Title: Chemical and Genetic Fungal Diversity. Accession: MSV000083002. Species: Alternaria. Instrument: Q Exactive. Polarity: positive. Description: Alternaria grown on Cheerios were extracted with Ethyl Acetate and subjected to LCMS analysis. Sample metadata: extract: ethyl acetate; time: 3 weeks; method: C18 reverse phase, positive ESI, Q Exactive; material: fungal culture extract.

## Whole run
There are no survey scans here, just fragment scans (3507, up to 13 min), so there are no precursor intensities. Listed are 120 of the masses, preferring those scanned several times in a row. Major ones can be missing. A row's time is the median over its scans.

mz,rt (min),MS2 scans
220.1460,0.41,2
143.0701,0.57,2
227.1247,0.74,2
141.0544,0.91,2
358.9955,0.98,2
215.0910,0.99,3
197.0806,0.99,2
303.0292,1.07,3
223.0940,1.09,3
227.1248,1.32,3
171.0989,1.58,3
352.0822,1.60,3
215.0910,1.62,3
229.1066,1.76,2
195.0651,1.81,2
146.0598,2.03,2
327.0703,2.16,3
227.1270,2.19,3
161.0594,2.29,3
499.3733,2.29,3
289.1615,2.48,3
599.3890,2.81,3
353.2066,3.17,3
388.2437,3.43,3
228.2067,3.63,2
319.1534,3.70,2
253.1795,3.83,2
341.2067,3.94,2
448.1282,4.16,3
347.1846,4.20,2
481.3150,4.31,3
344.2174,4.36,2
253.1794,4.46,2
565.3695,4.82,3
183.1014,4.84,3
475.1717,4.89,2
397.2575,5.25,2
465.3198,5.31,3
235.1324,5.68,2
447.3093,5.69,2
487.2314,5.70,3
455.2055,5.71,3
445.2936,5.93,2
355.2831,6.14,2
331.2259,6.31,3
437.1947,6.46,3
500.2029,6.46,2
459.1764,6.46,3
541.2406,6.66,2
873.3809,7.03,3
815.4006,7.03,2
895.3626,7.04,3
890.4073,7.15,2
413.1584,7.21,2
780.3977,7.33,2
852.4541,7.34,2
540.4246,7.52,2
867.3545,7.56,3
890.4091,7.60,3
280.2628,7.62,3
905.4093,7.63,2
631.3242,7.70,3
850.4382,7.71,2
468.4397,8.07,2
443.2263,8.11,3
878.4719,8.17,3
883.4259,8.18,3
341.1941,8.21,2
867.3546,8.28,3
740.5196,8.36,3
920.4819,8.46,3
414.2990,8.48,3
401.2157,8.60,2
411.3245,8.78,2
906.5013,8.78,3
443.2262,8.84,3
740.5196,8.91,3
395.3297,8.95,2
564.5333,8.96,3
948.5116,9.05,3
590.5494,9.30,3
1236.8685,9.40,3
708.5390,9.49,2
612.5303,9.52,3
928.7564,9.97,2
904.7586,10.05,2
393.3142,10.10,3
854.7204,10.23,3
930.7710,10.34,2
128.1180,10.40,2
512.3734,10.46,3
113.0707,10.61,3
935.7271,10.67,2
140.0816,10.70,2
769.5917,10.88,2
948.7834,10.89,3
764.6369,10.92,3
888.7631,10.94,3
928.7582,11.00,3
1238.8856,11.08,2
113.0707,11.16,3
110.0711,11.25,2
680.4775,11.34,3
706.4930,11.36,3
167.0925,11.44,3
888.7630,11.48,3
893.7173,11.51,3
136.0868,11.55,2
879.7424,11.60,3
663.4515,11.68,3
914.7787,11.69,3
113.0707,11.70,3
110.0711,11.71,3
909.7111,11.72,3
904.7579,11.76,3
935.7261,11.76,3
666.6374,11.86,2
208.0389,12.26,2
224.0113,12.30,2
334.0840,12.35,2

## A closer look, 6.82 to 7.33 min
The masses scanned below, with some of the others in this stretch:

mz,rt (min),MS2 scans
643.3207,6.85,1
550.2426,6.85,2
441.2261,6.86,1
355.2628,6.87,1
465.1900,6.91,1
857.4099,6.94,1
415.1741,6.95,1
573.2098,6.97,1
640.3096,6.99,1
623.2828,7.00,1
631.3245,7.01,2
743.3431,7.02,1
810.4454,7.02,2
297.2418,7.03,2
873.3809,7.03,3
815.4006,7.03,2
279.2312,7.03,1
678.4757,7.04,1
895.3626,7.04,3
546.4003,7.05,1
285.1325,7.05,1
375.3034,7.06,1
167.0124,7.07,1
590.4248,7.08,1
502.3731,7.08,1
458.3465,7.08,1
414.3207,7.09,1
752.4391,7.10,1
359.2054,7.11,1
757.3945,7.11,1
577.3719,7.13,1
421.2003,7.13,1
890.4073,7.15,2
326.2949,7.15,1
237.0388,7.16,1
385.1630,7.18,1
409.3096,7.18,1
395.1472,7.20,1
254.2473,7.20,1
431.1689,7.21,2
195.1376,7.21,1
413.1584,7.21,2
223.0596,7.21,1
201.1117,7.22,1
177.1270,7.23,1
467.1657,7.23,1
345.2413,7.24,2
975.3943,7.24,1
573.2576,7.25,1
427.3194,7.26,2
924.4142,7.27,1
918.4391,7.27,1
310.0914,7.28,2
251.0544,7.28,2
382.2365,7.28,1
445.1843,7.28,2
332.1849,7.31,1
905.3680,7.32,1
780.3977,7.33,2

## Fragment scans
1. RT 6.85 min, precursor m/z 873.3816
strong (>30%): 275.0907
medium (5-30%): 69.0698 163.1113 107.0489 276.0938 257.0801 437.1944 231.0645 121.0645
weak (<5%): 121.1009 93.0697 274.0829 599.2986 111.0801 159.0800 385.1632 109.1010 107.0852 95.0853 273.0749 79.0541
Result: Low-mass fragments fit 163.1113 C11H15O+, 121.0645 C8H9O+, 107.0489 C7H7O+, 69.0698 C5H9+.

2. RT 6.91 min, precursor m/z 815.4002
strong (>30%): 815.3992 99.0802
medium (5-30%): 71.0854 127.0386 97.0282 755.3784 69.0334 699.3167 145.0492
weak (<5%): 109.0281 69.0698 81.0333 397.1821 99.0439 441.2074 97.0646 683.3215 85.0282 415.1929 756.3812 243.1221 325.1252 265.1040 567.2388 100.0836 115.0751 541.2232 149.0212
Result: Neutral losses: C2H4O2 to 755.3784. C38H64NaO17+; most likely C38H64O17 as [M+Na]+. No structure assigned. Another ion of the same compound would help confirm this. Estimated probability 0.75.

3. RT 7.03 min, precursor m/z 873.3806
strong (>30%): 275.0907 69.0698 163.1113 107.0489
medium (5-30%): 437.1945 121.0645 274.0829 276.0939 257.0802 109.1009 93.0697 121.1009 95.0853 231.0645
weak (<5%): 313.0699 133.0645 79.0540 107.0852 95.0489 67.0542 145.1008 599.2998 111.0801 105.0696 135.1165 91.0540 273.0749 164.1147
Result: Low-mass fragments fit 163.1113 C11H15O+, 121.0645 C8H9O+, 109.1009 C8H13+, 107.0489 C7H7O+, 69.0698 C5H9+.

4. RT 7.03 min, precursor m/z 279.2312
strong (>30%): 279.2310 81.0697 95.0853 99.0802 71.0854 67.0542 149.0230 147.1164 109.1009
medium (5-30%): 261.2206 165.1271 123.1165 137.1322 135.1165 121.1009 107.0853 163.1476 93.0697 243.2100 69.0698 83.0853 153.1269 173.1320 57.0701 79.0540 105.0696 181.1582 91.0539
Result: Neutral losses: H2O to 261.2206, 2 H2O to 243.2100. Ion formula C18H31O2+; adduct and structure open. Estimated probability 1.00. Likely class: Fatty Acyls.

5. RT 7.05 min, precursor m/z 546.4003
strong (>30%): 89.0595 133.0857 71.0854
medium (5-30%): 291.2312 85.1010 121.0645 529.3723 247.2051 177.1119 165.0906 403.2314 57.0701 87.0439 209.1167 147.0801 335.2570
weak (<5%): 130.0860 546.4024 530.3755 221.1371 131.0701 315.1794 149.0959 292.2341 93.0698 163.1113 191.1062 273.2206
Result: [M+NH4]+ of C29H52O8; a weak lead is CCCCCCCCCc1ccc(OCCOCCOCCOCCOCCOCCOCCO)cc1 or something close to it. Estimated probability 0.52. Likely class: Benzene and substituted derivatives.
Ranked candidates for C29H52O8 [M+NH4]+:
- CCCCCCCCCc1ccc(OCCOCCOCCOCCOCCOCCOCCO)cc1: 22%
- CCCCCCC(C)(C)c1ccc(OCCOCCOCCOCCOCCOCCOCCO)cc1: 18%
- none of these: 60%

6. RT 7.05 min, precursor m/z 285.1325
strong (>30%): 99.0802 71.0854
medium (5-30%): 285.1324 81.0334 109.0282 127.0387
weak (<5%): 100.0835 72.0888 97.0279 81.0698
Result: Best ion formula, uncertain: C14H21O6+. Estimated probability 0.82.
Ranked candidates for C14H20O6 [M+H]+:
- CC(=O)OC1COC2C1OC1OC3(CCCCC3)OC12: 13%
- none of these: 87%

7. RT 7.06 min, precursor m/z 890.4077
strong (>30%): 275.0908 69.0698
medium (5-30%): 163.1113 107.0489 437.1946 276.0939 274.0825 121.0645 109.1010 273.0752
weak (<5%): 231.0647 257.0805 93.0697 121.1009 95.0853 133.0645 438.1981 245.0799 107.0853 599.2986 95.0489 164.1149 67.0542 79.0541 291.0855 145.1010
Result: Low-mass fragments fit 163.1113 C11H15O+, 121.0645 C8H9O+, 109.1010 C8H13+, 107.0489 C7H7O+, 69.0698 C5H9+.

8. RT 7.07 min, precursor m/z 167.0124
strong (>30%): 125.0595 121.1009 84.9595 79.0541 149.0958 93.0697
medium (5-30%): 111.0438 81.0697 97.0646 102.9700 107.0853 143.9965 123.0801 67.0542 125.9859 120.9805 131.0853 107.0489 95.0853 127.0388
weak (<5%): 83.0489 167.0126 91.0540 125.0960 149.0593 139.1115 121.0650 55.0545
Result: Best ion formula, uncertain: C11H3O2+. May be an in-source fragment. Much of the strong signal is not assigned to this ion.

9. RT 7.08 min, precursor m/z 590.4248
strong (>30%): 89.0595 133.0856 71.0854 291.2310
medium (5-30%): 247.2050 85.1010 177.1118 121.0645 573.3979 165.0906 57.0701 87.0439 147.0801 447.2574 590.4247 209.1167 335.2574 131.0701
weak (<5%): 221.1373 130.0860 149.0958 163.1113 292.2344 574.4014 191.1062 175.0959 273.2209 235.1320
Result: Neutral losses: NH3 to 573.3979. [M+NH4]+ of C31H56O9; a weak lead is CCCCCCCCCc1ccc(OCCOCCOCCOCCOCCOCCOCCOCCO)cc1 or something close to it. Estimated probability 0.52. Likely class: Phenol ethers.
Ranked candidates for C31H56O9 [M+NH4]+:
- CCCCCCCCCc1ccc(OCCOCCOCCOCCOCCOCCOCCOCCO)cc1: 30%
- CCCCCCC(C)(C)c1ccc(OCCOCCOCCOCCOCCOCCOCCOCCO)cc1: 20%
- none of these: 50%

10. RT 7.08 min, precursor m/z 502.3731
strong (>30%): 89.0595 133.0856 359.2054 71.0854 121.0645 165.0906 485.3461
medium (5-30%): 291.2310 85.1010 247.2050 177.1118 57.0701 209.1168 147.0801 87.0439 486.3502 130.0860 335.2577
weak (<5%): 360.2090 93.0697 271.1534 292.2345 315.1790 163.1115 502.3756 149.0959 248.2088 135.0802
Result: Neutral losses: NH3 to 485.3461. C27H52NO7+; most likely C27H48O7 as [M+NH4]+. No structure assigned. Estimated probability 0.98. Likely class: Benzene and substituted derivatives.
Ranked candidates for C27H48O7 [M+NH4]+:
- CCCCCCC(C)(C)c1ccc(OCCOCCOCCOCCOCCOCCO)cc1: 21%
- CCCCCCCCCc1ccc(OCCOCCOCCOCCOCCOCCO)cc1: 14%
- none of these: 65%

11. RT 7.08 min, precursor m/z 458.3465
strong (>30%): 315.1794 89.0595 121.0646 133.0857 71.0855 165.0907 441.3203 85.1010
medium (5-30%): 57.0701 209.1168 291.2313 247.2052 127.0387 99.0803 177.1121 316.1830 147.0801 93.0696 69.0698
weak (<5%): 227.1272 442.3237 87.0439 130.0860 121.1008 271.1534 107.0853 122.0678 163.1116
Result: Neutral losses: NH3 to 441.3203. C25H48NO6+; most likely C25H44O6 as [M+NH4]+. No structure assigned. Estimated probability 0.97. Likely class: Benzene and substituted derivatives.
Ranked candidates for C25H44O6 [M+NH4]+:
- CCCCCCC(C)(C)c1ccc(OCCOCCOCCOCCOCCO)cc1: 28%
- CCCCCCCCCc1ccc(OCCOCCOCCOCCOCCO)cc1: 14%
- none of these: 58%

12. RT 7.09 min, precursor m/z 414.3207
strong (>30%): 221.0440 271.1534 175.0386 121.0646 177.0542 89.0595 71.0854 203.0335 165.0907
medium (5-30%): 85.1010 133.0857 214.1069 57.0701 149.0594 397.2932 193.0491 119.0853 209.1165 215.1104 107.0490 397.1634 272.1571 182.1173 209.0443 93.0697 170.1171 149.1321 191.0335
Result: Neutral losses: NH3 to 397.2932. C23H44NO5+; most likely C23H40O5 as [M+NH4]+. No structure assigned. Estimated probability 1.00.

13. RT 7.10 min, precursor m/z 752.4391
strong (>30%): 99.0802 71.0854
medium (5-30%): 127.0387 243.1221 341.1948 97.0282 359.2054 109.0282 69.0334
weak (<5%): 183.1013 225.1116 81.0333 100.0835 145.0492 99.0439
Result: Best ion formula, uncertain: C36H66NO15+. Estimated probability 0.61.

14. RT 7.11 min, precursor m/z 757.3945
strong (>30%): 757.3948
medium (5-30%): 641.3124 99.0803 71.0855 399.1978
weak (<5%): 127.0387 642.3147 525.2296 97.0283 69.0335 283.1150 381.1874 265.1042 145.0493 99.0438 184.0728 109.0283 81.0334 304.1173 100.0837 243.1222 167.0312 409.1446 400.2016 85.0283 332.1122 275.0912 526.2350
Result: C36H62NaO15+; most likely C36H62O15 as [M+Na]+. No structure assigned. Estimated probability 0.72.

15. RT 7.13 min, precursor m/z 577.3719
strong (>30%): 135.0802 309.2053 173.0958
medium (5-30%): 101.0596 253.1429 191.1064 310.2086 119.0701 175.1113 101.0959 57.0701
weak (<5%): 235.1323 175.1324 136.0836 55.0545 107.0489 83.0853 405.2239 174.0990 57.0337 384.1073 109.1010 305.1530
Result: Best ion formula, uncertain: C33H53O8+. Estimated probability 0.79.

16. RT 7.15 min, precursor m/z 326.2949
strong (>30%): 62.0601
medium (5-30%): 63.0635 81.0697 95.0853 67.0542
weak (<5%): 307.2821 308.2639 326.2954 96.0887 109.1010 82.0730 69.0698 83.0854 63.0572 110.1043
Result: Low-mass fragments fit 95.0853 C7H11+, 81.0697 C6H9+, 67.0542 C5H7+, 62.0601 C2H8NO+.

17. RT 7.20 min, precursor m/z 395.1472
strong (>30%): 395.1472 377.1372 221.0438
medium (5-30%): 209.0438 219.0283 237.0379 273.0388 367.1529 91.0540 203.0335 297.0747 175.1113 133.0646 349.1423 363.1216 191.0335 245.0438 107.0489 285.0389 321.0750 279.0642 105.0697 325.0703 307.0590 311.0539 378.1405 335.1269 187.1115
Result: Neutral losses: H2O to 377.1372, CO to 367.1529, CH4O to 363.1216, CH2O2 to 349.1423. Low-mass fragments fit 107.0489 C7H7O+, 105.0697 C8H9+, 91.0540 C7H7+. Formula candidates: C23H23O6+, score 0.85.

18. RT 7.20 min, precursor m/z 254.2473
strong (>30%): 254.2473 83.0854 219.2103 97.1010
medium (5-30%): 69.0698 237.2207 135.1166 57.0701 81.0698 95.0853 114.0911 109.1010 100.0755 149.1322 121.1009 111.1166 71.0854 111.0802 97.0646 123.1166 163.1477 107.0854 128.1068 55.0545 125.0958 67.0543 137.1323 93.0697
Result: Neutral losses: NH3 to 237.2207, H2O + NH3 to 219.2103. C16H32NO+; most likely C16H31NO as [M+H]+. No structure assigned. Estimated probability 0.75. Likely class: Fatty Acyls.

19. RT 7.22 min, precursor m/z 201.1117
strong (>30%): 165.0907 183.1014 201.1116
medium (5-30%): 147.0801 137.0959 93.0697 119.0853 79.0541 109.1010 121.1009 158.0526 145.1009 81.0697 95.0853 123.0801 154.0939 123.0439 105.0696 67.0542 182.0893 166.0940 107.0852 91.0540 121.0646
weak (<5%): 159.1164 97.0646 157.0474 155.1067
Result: C10H17O4+; most likely C10H16O4 as [M+H]+. No structure assigned. Estimated probability 0.95.

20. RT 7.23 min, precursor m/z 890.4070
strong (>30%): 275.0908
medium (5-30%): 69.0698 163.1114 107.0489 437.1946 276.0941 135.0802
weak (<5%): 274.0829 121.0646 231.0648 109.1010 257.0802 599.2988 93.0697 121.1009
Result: Low-mass fragments fit 163.1114 C11H15O+, 135.0802 C9H11O+, 107.0489 C7H7O+, 69.0698 C5H9+.

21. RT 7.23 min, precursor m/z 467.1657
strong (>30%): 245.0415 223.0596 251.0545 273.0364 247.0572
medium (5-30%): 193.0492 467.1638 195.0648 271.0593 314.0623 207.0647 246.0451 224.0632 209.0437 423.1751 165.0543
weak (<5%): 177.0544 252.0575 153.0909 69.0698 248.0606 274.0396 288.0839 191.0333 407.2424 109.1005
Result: C24H28NaO8+; most likely C24H28O8 as [M+Na]+. No structure assigned. Another ion of the same compound would help confirm this. Estimated probability 0.74.

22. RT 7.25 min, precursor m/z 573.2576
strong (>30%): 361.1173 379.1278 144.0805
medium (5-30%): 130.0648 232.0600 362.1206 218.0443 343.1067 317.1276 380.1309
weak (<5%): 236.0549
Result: Low-mass fragments fit 144.0805 C10H10N+, 130.0648 C9H8N+.

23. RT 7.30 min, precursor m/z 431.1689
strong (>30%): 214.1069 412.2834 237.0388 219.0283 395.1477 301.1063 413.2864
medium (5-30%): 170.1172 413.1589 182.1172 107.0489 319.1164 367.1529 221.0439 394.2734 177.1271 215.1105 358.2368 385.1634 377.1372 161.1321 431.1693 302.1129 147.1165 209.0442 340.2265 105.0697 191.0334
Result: Neutral losses: H2O to 413.1589, 2 H2O to 395.1477, CH2O2 to 385.1634, CH2O2 + H2O to 367.1529. Best ion formula, uncertain: C23H27O8+. Estimated probability 0.85.

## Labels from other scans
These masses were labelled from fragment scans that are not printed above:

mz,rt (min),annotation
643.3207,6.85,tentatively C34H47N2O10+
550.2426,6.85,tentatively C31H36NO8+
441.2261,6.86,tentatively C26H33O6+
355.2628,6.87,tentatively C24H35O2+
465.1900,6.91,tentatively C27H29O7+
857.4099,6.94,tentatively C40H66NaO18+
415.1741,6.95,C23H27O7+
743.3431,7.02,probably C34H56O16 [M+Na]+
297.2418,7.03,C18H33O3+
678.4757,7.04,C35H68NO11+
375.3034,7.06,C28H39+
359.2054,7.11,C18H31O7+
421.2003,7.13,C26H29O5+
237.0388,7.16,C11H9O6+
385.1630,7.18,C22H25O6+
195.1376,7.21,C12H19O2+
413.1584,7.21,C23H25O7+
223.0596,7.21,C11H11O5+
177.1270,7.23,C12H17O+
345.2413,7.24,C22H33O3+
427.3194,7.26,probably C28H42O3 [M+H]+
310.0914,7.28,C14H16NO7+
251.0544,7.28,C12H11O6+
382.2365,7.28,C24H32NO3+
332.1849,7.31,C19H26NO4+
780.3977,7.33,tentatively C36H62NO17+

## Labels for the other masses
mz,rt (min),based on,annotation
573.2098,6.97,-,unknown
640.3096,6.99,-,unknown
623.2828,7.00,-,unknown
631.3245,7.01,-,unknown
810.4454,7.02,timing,probably [M+NH4]+ of the molecule that gives 815.4006 (C38H64O17)
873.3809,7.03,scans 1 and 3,unknown
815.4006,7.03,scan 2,probably C38H64O17 [M+Na]+
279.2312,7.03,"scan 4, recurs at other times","C18H31O2+ (perhaps background, or a peak's tail)"
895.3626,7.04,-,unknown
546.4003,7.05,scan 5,"tentatively CCCCCCCCCc1ccc(OCCOCCOCCOCCOCCOCCOCCO)cc1 or an isomer, C29H52O8 [M+NH4]+, usually a lab contaminant"
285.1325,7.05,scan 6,tentatively C14H21O6+
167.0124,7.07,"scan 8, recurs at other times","tentatively C11H3O2+ (the spectrum may be mixed) (perhaps background, or a peak's tail)"
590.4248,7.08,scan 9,"tentatively CCCCCCCCCc1ccc(OCCOCCOCCOCCOCCOCCOCCOCCO)cc1 or an isomer, C31H56O9 [M+NH4]+, usually a lab contaminant"
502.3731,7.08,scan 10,probably C27H48O7 [M+NH4]+
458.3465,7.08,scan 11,probably C25H44O6 [M+NH4]+
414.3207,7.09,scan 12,probably C23H40O5 [M+NH4]+
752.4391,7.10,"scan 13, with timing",probably [M+NH4]+ of the molecule that gives 757.3945 (C36H62O15)
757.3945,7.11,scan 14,probably C36H62O15 [M+Na]+
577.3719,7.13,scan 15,tentatively C33H53O8+
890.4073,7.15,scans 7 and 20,unknown
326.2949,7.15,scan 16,unknown
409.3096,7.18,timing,probably [M+H-H2O]+ of the molecule that gives 427.3194 (C28H42O3)
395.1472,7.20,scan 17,unknown
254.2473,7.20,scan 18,probably C16H31NO [M+H]+
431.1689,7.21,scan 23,tentatively C23H27O8+
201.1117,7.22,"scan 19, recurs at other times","probably C10H16O4 [M+H]+ (perhaps background, or a peak's tail)"
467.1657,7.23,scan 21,probably C24H28O8 [M+Na]+
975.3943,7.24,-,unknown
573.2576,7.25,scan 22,unknown
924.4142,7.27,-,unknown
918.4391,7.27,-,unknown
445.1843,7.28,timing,probably [M+H]+ of the molecule that gives 467.1657 (C24H28O8)
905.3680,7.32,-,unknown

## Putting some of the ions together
- At 7.03 min, 2 masses probably come from one molecule, C38H64O17: 815.4006 [M+Na]+ and 810.4454 [M+NH4]+.
- At 7.11 min, 2 masses probably come from one molecule, C36H62O15: 757.3945 [M+Na]+ and 752.4391 [M+NH4]+.
- At 7.23 min, 2 masses probably come from one molecule, C24H28O8: 467.1657 [M+Na]+ and 445.1843 [M+H]+.
- At 7.26 min, 2 masses probably come from one molecule, C28H42O3: 427.3194 [M+H]+ and 409.3096 [M+H-H2O]+.